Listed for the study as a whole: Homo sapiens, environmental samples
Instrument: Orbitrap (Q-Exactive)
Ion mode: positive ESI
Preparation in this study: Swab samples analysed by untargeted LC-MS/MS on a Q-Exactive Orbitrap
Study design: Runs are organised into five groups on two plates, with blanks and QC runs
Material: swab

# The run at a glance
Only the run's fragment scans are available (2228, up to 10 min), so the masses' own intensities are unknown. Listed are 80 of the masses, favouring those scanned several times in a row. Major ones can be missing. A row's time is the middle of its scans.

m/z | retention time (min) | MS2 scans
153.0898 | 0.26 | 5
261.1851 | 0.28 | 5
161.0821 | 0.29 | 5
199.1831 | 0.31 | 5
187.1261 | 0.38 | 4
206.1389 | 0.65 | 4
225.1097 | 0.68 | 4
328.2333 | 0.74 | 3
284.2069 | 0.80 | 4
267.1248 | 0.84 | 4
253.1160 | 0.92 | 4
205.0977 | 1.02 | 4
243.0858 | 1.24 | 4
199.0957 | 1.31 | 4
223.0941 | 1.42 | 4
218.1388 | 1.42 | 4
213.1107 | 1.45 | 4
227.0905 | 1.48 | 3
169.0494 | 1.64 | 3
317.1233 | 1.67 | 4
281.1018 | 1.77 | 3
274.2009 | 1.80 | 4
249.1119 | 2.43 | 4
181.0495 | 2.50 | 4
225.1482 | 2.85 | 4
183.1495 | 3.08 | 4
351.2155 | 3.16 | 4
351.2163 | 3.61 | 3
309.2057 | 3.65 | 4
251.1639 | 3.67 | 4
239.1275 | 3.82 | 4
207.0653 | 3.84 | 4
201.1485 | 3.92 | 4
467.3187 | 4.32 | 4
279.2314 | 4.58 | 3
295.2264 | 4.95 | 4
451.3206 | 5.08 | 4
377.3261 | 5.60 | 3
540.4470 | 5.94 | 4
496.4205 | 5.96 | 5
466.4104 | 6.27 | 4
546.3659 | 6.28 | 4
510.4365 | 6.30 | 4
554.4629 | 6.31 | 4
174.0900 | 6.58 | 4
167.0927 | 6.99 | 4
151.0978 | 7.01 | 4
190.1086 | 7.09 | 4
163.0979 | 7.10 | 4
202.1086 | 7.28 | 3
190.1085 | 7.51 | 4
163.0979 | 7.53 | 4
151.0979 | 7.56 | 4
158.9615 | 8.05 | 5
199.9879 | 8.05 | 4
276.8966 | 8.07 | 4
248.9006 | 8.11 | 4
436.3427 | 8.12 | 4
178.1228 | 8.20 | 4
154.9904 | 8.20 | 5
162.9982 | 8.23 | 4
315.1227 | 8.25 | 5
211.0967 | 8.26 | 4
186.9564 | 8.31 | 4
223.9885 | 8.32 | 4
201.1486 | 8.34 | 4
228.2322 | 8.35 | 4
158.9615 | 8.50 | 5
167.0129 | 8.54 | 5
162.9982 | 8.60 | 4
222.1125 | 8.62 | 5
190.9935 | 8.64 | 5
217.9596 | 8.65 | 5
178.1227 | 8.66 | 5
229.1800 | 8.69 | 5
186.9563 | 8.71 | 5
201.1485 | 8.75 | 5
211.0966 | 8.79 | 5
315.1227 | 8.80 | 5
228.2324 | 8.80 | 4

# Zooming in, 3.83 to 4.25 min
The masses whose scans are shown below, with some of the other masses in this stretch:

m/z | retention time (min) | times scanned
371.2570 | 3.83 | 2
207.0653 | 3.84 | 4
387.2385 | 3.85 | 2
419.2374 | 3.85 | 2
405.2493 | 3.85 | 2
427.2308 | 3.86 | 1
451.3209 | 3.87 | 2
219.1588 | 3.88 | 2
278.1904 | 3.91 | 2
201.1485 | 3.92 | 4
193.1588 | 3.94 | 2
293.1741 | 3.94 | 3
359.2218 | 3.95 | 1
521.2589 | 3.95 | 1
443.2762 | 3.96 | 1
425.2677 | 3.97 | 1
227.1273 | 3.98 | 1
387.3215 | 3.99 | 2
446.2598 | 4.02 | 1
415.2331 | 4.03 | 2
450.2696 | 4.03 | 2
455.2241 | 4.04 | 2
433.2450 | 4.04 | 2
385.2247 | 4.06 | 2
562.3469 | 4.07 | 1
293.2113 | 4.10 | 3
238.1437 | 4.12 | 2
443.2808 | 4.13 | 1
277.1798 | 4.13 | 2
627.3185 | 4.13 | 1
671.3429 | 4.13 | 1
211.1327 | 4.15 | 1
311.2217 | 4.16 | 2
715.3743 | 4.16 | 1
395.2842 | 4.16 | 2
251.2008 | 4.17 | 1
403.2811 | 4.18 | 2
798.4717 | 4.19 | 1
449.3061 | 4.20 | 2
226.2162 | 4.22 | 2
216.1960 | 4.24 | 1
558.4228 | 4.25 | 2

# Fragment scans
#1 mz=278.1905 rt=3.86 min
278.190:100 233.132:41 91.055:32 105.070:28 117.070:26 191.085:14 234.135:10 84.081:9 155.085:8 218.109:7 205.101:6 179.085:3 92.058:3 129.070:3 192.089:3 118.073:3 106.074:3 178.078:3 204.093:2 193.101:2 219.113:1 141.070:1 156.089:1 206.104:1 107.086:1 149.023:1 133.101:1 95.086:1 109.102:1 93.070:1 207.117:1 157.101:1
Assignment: Neutral losses: C2H7N (dimethylamine or ethylamine) to 233.132. Characteristic ions: 91.055 benzyl/tropylium. Amitriptyline, C20H23N, [M+H]+, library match (level 2). SMILES CN(C)CCC=C1c2ccccc2CCc2ccccc21. Class: Benzenoids / Dibenzocycloheptenes.

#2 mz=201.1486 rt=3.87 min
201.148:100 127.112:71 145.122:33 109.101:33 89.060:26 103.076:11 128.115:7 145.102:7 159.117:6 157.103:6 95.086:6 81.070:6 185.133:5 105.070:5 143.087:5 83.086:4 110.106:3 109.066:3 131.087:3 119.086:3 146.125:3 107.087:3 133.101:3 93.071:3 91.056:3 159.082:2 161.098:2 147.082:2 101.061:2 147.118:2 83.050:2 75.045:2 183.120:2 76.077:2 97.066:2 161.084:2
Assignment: Ion formula C11H21O3+; adduct and structure open. Confidence 1.00.

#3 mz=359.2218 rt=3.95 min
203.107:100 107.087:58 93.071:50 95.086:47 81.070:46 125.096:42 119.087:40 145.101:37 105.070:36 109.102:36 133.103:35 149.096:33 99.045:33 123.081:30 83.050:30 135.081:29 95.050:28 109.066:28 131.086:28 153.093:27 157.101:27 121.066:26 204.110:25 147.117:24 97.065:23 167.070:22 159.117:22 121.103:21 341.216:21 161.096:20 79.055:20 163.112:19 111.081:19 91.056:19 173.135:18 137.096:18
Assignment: Likely formula C22H30O4 ([M+H]+, ion C22H31O4+). Confidence 0.92.

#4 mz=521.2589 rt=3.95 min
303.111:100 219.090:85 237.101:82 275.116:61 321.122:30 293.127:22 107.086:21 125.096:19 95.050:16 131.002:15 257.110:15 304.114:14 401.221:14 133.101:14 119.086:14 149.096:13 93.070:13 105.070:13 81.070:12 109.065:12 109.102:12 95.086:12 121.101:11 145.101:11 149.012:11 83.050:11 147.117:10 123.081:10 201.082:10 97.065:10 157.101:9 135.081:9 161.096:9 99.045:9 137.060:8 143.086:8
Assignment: Fragments with one fitting formula: 133.101 C10H13+, 125.096 C8H13O+, 119.086 C9H11+, 107.086 C8H11+, 95.050 C6H7O+.

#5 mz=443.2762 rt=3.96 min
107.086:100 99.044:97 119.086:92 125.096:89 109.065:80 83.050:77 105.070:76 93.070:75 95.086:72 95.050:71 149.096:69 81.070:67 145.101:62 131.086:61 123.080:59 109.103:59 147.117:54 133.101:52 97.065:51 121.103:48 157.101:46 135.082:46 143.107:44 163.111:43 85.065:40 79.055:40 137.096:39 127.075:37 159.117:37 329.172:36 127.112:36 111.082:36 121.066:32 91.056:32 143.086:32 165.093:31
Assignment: Best formula C25H40O5 as [M+Na]+; not identified further.

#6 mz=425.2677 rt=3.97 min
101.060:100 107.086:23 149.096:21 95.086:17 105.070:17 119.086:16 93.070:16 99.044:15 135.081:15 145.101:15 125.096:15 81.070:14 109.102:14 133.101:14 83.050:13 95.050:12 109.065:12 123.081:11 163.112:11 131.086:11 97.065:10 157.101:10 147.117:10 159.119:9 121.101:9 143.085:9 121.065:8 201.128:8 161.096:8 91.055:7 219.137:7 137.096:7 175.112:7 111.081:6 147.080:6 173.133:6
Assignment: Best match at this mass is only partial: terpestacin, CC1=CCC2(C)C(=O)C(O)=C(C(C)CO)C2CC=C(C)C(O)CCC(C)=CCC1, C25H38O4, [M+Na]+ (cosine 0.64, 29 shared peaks). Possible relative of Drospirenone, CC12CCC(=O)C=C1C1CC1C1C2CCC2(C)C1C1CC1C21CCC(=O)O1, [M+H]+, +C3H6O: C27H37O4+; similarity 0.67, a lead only. Candidate ion formulas, none certain: C27H37O4+ 0.77. Top candidate: [M+H]+ of C27H36O4. Fragments with one fitting formula: 119.086 C9H11+, 107.086 C8H11+, 105.070 C8H9+, 101.060 C5H9O2+, 95.086 C7H11+.

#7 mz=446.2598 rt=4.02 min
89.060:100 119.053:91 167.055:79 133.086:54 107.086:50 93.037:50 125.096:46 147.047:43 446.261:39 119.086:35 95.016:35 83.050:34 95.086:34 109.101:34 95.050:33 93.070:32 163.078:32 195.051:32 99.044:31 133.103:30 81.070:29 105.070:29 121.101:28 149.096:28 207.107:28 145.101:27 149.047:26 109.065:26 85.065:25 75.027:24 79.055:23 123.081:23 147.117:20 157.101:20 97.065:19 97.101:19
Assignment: Fragments with one fitting formula: 133.086 C6H13O3+, 125.096 C8H13O+, 119.086 C9H11+, 107.086 C8H11+, 89.060 C4H9O2+.

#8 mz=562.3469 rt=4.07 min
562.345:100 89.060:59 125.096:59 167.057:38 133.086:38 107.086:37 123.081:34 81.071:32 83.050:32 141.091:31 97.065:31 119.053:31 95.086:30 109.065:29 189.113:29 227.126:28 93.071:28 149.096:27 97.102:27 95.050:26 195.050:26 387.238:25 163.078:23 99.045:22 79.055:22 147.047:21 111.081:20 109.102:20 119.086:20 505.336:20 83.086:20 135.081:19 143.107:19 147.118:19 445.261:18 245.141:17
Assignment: Fragments with one fitting formula: 167.057 C6H7N4O2+, 133.086 C6H13O3+, 125.096 C8H13O+, 107.086 C8H11+, 89.060 C4H9O2+.

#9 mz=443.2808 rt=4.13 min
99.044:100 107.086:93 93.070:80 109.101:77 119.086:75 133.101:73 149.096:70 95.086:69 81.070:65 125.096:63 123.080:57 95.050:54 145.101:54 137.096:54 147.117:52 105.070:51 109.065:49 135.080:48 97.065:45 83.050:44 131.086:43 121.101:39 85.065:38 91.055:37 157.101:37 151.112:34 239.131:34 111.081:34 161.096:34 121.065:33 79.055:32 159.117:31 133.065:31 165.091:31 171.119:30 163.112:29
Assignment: Level 4: C27H39O5+.

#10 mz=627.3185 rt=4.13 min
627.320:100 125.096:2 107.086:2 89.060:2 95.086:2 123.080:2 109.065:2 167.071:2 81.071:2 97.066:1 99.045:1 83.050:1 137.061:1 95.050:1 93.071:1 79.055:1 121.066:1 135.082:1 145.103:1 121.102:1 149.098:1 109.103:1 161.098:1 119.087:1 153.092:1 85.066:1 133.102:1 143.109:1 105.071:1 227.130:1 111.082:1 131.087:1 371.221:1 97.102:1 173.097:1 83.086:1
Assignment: Fragments with one fitting formula: 125.096 C8H13O+, 109.065 C7H9O+, 107.086 C8H11+, 95.086 C7H11+, 89.060 C4H9O2+.

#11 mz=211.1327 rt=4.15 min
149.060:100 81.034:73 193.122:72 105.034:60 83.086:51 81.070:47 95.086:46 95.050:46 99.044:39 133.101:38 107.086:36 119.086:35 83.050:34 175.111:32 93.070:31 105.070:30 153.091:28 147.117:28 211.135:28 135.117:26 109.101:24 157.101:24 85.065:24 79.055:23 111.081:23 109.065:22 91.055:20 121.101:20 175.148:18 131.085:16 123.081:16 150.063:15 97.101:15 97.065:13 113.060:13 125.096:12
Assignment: Likely formula C12H18O3 ([M+H]+, ion C12H19O3+). Confidence 0.93.
Structure candidates for C12H18O3 [M+H]+, most likely first: 2-furan-octanoic acid, O=C(O)CCCCCCCc1ccco1: 0.08; none of these: 0.92

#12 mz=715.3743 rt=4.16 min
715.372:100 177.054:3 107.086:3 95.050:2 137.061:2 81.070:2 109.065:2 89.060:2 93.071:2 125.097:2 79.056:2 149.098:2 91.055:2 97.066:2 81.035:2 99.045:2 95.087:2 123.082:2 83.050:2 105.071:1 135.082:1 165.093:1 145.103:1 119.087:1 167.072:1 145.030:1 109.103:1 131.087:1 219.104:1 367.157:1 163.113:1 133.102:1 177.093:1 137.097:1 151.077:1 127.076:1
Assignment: Fragments with one fitting formula: 109.065 C7H9O+, 107.086 C8H11+, 95.050 C6H7O+, 89.060 C4H9O2+, 81.070 C6H9+.

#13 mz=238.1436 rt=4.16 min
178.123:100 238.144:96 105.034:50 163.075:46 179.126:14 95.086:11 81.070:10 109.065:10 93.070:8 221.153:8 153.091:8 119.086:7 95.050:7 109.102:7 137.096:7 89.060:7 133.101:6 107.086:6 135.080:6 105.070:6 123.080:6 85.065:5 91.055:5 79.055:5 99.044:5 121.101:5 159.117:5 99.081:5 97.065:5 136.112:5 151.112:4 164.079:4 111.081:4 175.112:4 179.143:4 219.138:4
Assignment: Ion formula C13H20NO3+; adduct and structure open. Confidence 1.00.

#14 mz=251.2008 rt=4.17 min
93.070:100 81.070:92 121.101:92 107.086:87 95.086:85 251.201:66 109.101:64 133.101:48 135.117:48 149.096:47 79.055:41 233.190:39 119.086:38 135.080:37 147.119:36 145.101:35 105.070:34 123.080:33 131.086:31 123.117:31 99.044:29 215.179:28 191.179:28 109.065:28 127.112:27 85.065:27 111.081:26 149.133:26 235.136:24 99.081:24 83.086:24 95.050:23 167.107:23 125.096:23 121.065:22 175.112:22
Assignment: Ion formula C16H27O2+; adduct and structure open. Confidence 1.00.

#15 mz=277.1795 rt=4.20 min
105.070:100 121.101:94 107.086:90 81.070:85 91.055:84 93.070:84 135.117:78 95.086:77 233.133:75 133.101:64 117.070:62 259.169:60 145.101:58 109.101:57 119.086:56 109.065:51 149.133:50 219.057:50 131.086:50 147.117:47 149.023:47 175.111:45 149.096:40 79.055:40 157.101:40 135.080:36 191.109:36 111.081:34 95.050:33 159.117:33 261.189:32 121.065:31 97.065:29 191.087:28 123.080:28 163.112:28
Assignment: Peaks explained: 121.101 C9H13+, 107.086 C8H11+, 105.070 C8H9+. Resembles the [M+H-H2O]+ spectrum of FA 18:4+1O (CCC=CCC1C(=O)C=CC1CCCCCCCC(=O)O, m/z 275.2006); the precursor differs by +O -CH2. That gives C17H25O3+. The scaffold is a hypothesis.

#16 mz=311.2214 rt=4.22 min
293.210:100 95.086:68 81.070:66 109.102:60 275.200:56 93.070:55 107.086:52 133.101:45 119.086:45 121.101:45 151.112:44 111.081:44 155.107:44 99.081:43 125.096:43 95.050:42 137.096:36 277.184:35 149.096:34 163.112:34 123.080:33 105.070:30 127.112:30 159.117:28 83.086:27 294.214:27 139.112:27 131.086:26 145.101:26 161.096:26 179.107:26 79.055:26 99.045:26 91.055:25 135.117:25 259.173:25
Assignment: Ion formula C18H31O4+; adduct and structure open. Confidence 1.00. Likely class: Fatty Acyls.

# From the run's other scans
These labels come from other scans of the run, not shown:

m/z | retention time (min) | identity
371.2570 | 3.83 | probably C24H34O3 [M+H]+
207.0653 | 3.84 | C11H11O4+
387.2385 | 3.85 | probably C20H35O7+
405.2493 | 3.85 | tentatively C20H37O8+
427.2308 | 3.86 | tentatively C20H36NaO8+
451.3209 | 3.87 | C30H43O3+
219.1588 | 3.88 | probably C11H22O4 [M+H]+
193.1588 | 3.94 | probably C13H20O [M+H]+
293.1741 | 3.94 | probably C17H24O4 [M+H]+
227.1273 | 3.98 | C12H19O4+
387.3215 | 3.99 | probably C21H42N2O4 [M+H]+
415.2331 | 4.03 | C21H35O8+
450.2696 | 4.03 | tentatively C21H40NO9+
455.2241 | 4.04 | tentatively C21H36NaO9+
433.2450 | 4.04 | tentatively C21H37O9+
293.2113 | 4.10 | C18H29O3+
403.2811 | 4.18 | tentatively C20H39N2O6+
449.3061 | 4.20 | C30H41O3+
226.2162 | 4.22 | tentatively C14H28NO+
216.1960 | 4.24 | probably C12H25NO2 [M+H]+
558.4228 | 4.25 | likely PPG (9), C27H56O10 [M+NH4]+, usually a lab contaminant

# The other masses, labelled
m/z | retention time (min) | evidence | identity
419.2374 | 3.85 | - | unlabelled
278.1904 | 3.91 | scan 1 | putatively Amitriptyline, C20H23N [M+H]+
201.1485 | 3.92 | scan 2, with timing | probably [M+H-H2O]+ of the molecule that gives 219.1588 (C11H22O4)
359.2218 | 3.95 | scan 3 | probably C22H30O4 [M+H]+
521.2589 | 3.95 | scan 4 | unlabelled
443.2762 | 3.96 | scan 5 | probably C25H40O5 [M+Na]+
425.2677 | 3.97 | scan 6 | unlabelled
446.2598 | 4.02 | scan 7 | unlabelled
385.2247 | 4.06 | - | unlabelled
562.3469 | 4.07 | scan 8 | unlabelled
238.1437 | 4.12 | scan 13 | C13H20NO3+
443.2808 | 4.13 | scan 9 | C27H39O5+
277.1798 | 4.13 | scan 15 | C17H25O3+
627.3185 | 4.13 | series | probably an ethoxylated polymer, in a series with steps of C2H4O
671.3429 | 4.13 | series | probably an ethoxylated polymer, in a series with steps of C2H4O
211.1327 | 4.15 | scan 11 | probably C12H18O3 [M+H]+
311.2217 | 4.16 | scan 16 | C18H31O4+
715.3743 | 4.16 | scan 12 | unlabelled
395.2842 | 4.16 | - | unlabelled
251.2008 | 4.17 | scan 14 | C16H27O2+
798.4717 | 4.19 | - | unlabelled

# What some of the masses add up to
- At 3.88 min, 2 masses probably come from one molecule, C11H22O4: 219.1588 [M+H]+ and 201.1485 [M+H-H2O]+.